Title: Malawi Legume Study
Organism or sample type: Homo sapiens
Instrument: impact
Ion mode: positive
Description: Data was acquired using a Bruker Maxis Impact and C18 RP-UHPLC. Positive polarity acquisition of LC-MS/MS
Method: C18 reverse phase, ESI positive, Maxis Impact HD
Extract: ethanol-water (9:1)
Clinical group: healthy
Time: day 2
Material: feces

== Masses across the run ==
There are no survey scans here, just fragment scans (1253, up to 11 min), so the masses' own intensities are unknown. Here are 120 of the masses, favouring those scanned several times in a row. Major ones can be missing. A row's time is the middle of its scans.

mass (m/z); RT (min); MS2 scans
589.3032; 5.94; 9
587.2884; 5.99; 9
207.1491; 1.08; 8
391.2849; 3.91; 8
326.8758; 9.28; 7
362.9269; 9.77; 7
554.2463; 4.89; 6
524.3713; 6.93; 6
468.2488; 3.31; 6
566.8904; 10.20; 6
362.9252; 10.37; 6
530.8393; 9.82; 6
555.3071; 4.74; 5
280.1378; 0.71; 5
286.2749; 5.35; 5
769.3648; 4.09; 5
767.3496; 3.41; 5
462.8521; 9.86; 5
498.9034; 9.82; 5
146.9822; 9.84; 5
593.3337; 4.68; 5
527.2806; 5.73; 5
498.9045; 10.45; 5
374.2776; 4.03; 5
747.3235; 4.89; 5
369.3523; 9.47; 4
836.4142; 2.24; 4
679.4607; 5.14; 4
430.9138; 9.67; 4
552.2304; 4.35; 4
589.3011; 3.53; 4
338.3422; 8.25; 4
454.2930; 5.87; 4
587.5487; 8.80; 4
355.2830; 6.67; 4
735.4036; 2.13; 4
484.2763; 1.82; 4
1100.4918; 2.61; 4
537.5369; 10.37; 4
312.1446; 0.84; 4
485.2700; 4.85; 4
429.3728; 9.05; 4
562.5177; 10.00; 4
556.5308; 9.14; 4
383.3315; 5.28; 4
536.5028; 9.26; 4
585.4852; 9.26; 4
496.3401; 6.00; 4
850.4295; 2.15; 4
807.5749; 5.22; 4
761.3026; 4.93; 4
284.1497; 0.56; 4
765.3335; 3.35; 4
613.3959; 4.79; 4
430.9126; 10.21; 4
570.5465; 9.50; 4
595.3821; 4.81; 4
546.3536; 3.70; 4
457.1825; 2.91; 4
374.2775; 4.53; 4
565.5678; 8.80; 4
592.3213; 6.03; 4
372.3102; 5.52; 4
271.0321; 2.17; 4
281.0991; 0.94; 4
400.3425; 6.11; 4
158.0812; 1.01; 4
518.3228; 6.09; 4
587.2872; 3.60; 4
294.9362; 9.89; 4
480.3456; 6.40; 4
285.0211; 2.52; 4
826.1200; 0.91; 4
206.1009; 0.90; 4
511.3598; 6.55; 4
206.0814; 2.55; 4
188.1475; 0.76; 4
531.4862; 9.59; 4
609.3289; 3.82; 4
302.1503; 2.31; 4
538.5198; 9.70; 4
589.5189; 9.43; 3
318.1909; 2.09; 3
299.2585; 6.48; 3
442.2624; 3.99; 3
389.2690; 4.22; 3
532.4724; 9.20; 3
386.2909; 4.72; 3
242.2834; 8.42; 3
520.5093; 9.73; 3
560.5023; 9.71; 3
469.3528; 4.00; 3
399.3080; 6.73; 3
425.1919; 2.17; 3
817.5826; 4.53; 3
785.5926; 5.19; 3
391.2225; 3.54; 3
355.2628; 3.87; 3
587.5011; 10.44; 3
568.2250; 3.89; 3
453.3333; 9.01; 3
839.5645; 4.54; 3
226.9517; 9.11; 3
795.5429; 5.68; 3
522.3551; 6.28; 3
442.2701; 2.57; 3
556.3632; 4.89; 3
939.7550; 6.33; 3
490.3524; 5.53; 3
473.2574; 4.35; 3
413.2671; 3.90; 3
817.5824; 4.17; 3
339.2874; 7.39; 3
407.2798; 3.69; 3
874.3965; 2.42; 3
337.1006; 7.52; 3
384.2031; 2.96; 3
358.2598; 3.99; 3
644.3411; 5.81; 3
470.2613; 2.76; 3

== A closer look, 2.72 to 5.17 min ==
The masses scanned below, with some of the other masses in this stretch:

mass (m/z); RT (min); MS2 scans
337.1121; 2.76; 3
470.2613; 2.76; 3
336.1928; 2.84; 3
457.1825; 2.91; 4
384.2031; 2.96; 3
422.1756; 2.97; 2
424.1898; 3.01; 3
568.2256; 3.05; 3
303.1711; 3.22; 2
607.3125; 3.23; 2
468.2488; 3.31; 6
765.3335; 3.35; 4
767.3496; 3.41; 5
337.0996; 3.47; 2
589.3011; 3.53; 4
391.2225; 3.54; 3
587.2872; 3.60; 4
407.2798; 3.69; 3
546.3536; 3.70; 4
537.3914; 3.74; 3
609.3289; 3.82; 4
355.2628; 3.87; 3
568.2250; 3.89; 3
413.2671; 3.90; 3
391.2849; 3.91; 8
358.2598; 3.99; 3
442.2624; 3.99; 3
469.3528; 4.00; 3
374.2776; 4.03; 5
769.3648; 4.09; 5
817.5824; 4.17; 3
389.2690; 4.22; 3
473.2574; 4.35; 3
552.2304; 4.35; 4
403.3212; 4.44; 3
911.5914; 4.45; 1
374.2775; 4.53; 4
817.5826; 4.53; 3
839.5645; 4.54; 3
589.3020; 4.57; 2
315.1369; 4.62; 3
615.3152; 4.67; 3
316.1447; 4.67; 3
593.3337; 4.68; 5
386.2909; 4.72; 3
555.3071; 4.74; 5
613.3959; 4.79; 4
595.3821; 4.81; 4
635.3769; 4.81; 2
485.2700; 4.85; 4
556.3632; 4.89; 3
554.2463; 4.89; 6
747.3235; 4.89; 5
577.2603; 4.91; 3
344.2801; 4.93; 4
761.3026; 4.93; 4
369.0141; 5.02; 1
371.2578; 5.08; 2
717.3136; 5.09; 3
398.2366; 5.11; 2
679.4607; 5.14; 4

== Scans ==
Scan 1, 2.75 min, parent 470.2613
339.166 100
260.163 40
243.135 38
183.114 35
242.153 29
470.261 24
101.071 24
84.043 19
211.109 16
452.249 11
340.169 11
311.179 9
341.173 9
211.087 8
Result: Ion formula probably C21H36N5O7+.
Peaks:
  101.071 C4H9N2O+
  183.114 C9H15N2O2+
  211.087 C13H11N2O+
  211.109 C10H15N2O3+
  242.153 C16H20NO+
  243.135 C11H19N2O4+
  339.166 C15H23N4O5+ (loss of C6H13NO2)
  452.249 C21H34N5O6+ (loss of H2O)
  470.261 C21H36N5O7+ (precursor)

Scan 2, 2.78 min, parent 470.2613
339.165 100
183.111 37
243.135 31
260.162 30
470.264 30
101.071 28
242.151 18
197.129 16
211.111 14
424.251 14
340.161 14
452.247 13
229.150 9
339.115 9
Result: Ion formula probably C21H36N5O7+.
Peaks:
  101.071 C4H9N2O+
  197.129 C10H17N2O2+
  242.151 C11H20N3O3+
  243.135 C11H19N2O4+
  339.165 C15H23N4O5+ (loss of C6H13NO2)
  340.161 C14H22N5O5+ (loss of C7H14O2)
  452.247 C21H34N5O6+ (loss of H2O)
  470.264 C21H36N5O7+ (precursor)

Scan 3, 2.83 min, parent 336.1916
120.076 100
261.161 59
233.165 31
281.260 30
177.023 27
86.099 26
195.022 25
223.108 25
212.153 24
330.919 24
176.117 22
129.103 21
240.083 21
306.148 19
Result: Ion formula probably C17H26N3O4+.

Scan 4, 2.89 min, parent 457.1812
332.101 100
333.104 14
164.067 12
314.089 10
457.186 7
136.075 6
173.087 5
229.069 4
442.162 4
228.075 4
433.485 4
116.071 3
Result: No annotation.

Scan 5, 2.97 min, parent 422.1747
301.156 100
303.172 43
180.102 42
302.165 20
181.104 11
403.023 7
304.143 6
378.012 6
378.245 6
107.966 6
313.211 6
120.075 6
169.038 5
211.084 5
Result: Tentative formulas, best first: C20H28N3O5S+ 0.15.

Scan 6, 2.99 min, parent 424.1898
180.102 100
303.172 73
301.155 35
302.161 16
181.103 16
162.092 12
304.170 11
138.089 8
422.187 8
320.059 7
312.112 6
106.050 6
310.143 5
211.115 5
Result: By mass alone: 106.050 C3H8NO3+.

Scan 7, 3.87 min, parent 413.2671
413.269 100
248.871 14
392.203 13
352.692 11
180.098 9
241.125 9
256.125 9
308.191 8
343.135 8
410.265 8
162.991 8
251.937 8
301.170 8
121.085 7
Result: The ion is C24H38NaO4+. Another ion of the same compound would help confirm this.

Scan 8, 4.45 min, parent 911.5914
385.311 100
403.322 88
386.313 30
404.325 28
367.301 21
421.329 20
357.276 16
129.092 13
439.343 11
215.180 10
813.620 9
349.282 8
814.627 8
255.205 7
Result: By mass alone: 129.092 C7H13O2+.

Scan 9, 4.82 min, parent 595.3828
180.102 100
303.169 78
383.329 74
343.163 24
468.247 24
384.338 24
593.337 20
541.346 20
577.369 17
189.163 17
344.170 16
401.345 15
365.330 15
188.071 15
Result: The ion is C33H55O9+. A better scan would help confirm this. Much of the strong signal is not assigned to this ion.

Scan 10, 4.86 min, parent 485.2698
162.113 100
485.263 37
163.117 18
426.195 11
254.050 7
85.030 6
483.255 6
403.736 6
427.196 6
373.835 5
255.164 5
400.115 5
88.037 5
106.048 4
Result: Precursor loses C3H9N to 426.195. By mass alone: 85.030 C4H5O2+.

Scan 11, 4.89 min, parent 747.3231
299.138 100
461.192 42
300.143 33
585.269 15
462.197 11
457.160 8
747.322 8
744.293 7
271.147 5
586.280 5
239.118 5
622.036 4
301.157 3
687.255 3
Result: Ion formula probably C39H47N4O11+. Class: Tetrapyrroles and derivatives.
Peaks:
  239.118 C15H15N2O+
  271.147 C21H19+
  299.138 C17H19N2O3+
  747.322 C39H47N4O11+ (precursor)
Possible structures for C39H46N4O11 [M+H]+ (probability):
  C=CC1=C(C)C(=Cc2[nH]c(Cc3[nH]c(C=C4NC(=O)C(C)=C4C=C)c(C)c3CCC(=O)OCC3OC(O)C(O)C(O)C3O)c(CCC(=O)O)c2C)NC1=O, p=0.38
  C=CC1=C(C)C(=Cc2[nH]c(Cc3[nH]c(C=C4NC(=O)C(C)=C4C=C)c(C)c3CCC(=O)O)c(CCC(=O)OC3OC(CO)C(O)C(O)C3O)c2C)NC1=O, p=0.15
  something else, p=0.47

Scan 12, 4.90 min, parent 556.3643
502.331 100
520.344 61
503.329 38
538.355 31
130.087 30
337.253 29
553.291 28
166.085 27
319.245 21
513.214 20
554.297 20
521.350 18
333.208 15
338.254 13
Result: Likely Phe-CA, CC(CCC(=O)NC(Cc1ccccc1)C(=O)O)C1CCC2C3C(O)CC4CC(O)CCC4(C)C3CC(O)C12C or a close isomer (C33H49NO6, [M+H]+). Class: Steroids and steroid derivatives.
Peaks:
  130.087 C6H12NO2+
  337.253 C24H33O+
  338.254 C16H36NO6+
  502.331 C33H44NO3+ (loss of 3 H2O)
  520.344 C33H46NO4+ (loss of 2 H2O)
  538.355 C33H48NO5+ (loss of H2O)
Possible structures for C33H49NO6 [M+H]+ (probability):
  Phe-CA, CC(CCC(=O)NC(Cc1ccccc1)C(=O)O)C1CCC2C3C(O)CC4CC(O)CCC4(C)C3CC(O)C12C, p=0.16
  something else, p=0.84

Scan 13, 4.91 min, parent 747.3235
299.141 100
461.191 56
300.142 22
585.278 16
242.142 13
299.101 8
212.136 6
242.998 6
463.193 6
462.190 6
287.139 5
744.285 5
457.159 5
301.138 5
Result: Ion formula probably C39H47N4O11+. Class: Tetrapyrroles and derivatives.
Peaks:
  287.139 C16H19N2O3+
  299.141 C17H19N2O3+
Possible structures for C39H46N4O11 [M+H]+ (probability):
  C=CC1=C(C)C(=Cc2[nH]c(Cc3[nH]c(C=C4NC(=O)C(C)=C4C=C)c(C)c3CCC(=O)OCC3OC(O)C(O)C(O)C3O)c(CCC(=O)O)c2C)NC1=O, p=0.38
  C=CC1=C(C)C(=Cc2[nH]c(Cc3[nH]c(C=C4NC(=O)C(C)=C4C=C)c(C)c3CCC(=O)O)c(CCC(=O)OC3OC(CO)C(O)C(O)C3O)c2C)NC1=O, p=0.13
  something else, p=0.49

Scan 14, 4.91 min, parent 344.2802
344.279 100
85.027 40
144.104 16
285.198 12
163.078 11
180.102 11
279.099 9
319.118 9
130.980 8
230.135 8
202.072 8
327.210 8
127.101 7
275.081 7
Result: Ion formula probably C19H38NO4+.

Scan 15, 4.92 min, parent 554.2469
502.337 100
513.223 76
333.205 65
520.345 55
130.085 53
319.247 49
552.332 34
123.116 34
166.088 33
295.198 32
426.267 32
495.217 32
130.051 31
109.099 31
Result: No confident match or formula.

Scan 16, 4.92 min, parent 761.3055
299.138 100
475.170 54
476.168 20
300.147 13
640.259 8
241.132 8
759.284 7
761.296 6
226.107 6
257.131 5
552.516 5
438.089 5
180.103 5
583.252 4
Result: Ion formula probably C39H45N4O12+.
Peaks:
  180.103 C10H14NO2+
  226.107 C11H16NO4+
  241.132 C15H17N2O+
  257.131 C20H17+
  299.138 C17H19N2O3+
  640.259 C37H38NO9+ (loss of C2H7N3O3)
  761.296 C39H45N4O12+ (precursor)

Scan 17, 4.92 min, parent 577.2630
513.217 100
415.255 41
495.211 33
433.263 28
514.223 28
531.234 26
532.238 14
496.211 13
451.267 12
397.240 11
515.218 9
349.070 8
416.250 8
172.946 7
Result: Precursor loses CH3NO to 532.238.

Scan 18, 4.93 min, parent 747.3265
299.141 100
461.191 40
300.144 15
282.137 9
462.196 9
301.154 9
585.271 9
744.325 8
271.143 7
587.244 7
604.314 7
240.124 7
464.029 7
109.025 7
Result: Ion formula probably C39H47N4O11+. A better scan would help confirm this.
Peaks:
  240.124 C12H18NO4+
  271.143 C16H19N2O2+
  301.154 C17H21N2O3+
  585.271 C33H37N4O6+ (loss of C6H10O5)
Possible structures for C39H46N4O11 [M+H]+ (probability):
  C=CC1=C(C)C(=Cc2[nH]c(Cc3[nH]c(C=C4NC(=O)C(C)=C4C=C)c(C)c3CCC(=O)OCC3OC(O)C(O)C(O)C3O)c(CCC(=O)O)c2C)NC1=O, p=0.25
  C=CC1=C(C)C(=Cc2[nH]c(Cc3[nH]c(C=C4NC(=O)C(C)=C4C=C)c(C)c3CCC(=O)O)c(CCC(=O)OC3OC(CO)C(O)C(O)C3O)c2C)NC1=O, p=0.05
  something else, p=0.70

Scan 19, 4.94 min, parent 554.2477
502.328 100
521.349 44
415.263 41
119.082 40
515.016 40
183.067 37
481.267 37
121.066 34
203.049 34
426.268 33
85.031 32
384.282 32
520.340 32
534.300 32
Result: By mass alone: 121.066 C8H9O+.

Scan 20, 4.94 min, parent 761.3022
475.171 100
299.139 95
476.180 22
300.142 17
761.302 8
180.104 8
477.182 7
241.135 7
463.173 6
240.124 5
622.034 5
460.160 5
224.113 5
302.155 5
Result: [M+H]+ of C39H44N4O12; a weak lead is Bilirubin glucuronide, C=CC1=C(C)C(=Cc2[nH]c(Cc3[nH]c(C=C4NC(=O)C(C)=C4C=C)c(C)c3CCC(=O)O)c(CCC(=O)OC3OC(C(=O)O)C(O)C(O)C3O)c2C)NC1=O or something close to it. Class: Tetrapyrroles and derivatives.
Peaks:
  224.113 C8H18NO6+
  240.124 C12H18NO4+
  241.135 C15H17N2O+
  299.139 C17H19N2O3+
  460.160 C23H26NO9+
  475.171 C23H27N2O9+
  761.302 C39H45N4O12+ (precursor)
Possible structures for C39H44N4O12 [M+H]+ (probability):
  Bilirubin glucuronide, C=CC1=C(C)C(=Cc2[nH]c(Cc3[nH]c(C=C4NC(=O)C(C)=C4C=C)c(C)c3CCC(=O)O)c(CCC(=O)OC3OC(C(=O)O)C(O)C(O)C3O)c2C)NC1=O, p=0.23
  mono(glucosyluronic acid)bilirubin, C=CC1=C(C)C(=Cc2[nH]c(Cc3[nH]c(C=C4NC(=O)C(C)=C4C=C)c(C)c3CCC(=O)OC3OC(C(=O)O)C(O)C(O)C3O)c(CCC(=O)O)c2C)NC1=O, p=0.21
  C=CC1=C(C)C(=Cc2[nH]c(Cc3[nH]c(C=C4NC(=O)C(C)=C4C=C)c(C)c3CCC(=O)O)c(CCC(=O)OC3C(O)C(O)OC(C(=O)O)C3O)c2C)NC1=O, p=0.03
  C=CC1=C(C)C(=Cc2[nH]c(Cc3[nH]c(C=C4NC(=O)C(C)=C4C=C)c(C)c3CCC(=O)O)c(CCC(=O)OC3C(O)OC(C(=O)O)C(O)C3O)c2C)NC1=O, p=0.03
  something else, p=0.50

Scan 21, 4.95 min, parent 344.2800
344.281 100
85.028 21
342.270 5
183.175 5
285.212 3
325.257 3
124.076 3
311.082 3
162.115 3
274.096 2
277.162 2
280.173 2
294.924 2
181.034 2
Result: The ion is C19H38NO4+.

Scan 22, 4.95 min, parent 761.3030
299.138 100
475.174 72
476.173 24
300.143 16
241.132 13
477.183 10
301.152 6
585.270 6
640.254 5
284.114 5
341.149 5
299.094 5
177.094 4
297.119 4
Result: Ion formula probably C39H45N4O12+.
Peaks:
  241.132 C15H17N2O+
  284.114 C13H18NO6+
  299.138 C17H19N2O3+
  341.149 C19H21N2O4+
  585.270 C33H37N4O6+ (loss of C6H8O6)

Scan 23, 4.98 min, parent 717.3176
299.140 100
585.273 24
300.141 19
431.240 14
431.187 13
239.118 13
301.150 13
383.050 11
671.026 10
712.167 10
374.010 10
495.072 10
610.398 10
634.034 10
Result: Ion formula probably C38H45N4O10+. A better scan would help confirm this.
Peaks:
  239.118 C15H15N2O+
  299.140 C17H19N2O3+
  585.273 C33H37N4O6+ (loss of C5H8O4)
Possible structures for C38H44N4O10 [M+H]+ (probability):
  C=CC1=C(C)C(=Cc2[nH]c(Cc3[nH]c(C=C4NC(=O)C(C)=C4C=C)c(C)c3CCC(=O)O)c(CCC(=O)OC3OCC(O)C(O)C3O)c2C)NC1=O, p=0.25
  something else, p=0.75

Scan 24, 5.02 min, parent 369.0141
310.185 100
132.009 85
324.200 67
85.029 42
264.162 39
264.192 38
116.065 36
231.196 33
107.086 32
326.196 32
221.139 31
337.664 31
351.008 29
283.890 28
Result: By mass alone: 107.086 C8H11+, 85.029 C4H5O2+.

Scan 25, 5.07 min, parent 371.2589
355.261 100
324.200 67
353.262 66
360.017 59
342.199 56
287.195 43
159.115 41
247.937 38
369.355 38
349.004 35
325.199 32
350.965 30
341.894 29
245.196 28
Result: Ion formula probably C24H35O3+.

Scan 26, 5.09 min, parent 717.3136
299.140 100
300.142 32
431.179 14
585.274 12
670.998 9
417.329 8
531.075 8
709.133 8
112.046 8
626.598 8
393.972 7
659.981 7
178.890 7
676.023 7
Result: Ion formula probably C38H45N4O10+. A better scan would help confirm this.
Peaks:
  299.140 C17H19N2O3+
  585.274 C33H37N4O6+ (loss of C5H8O4)
Possible structures for C38H44N4O10 [M+H]+ (probability):
  C=CC1=C(C)C(=Cc2[nH]c(Cc3[nH]c(C=C4NC(=O)C(C)=C4C=C)c(C)c3CCC(=O)O)c(CCC(=O)OC3OCC(O)C(O)C3O)c2C)NC1=O, p=0.25
  something else, p=0.75

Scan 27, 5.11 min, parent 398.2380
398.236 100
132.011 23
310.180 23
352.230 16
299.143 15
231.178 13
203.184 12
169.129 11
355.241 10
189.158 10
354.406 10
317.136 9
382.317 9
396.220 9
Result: Ion formula probably C21H36NO4S+. A better scan would help confirm this.

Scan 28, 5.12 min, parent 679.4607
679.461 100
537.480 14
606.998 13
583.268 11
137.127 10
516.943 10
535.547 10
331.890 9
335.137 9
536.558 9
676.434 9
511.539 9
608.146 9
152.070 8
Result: Ion formula probably C33H68NaO12+. Another ion of the same compound would help confirm this.

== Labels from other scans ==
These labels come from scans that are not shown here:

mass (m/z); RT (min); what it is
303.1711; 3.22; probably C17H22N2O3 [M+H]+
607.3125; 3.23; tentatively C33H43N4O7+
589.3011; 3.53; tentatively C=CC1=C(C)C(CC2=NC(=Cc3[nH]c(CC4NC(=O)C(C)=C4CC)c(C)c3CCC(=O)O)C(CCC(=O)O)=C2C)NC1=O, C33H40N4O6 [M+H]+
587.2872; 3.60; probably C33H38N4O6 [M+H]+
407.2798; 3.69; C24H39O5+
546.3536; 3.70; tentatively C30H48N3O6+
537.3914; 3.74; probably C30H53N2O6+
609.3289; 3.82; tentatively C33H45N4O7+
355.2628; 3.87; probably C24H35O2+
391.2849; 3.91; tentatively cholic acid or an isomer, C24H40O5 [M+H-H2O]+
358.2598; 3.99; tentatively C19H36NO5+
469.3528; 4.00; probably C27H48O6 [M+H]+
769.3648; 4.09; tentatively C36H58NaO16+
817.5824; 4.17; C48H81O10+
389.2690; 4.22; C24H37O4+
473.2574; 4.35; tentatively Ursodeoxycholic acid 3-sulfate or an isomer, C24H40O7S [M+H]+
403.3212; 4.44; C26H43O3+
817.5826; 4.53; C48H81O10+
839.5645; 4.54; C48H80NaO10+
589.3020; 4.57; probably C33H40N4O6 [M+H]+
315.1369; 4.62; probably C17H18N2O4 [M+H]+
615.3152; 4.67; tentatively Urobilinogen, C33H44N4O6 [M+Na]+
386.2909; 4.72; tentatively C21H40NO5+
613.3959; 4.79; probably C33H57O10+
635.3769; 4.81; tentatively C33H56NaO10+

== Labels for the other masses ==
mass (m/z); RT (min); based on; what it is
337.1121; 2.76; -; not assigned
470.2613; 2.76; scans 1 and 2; tentatively C21H36N5O7+
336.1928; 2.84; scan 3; tentatively C17H26N3O4+
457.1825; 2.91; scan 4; not assigned
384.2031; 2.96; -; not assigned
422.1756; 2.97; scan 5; not assigned
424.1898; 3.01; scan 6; not assigned
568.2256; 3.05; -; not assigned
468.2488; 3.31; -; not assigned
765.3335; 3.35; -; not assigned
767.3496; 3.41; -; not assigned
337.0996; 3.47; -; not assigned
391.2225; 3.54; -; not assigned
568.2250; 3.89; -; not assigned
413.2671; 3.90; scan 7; probably C24H38NaO4+
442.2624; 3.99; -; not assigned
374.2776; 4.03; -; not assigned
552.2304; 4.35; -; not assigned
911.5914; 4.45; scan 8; not assigned
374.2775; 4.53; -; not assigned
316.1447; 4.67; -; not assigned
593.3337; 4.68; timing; probably [M+H]+ of the molecule that gives 615.3152 (tentatively Urobilinogen)
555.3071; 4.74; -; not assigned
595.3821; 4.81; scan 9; probably C33H55O9+ (the spectrum may be mixed)
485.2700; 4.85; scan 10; not assigned
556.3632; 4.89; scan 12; likely Phe-CA or an isomer, C33H49NO6 [M+H]+
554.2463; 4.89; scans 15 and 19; not assigned
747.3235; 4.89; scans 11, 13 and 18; tentatively C39H47N4O11+
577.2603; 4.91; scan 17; not assigned
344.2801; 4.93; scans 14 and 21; tentatively C19H38NO4+
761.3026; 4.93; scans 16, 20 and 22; tentatively Bilirubin glucuronide or an isomer, C39H44N4O12 [M+H]+
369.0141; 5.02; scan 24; not assigned
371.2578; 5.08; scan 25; tentatively C24H35O3+
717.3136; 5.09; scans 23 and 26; tentatively C38H45N4O10+
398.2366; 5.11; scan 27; tentatively C21H36NO4S+
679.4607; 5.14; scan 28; tentatively C33H68NaO12+

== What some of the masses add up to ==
- At 4.67 min, 2 masses probably come from one molecule, tentatively Urobilinogen (C33H44N4O6): 615.3152 [M+Na]+ and 593.3337 [M+H]+.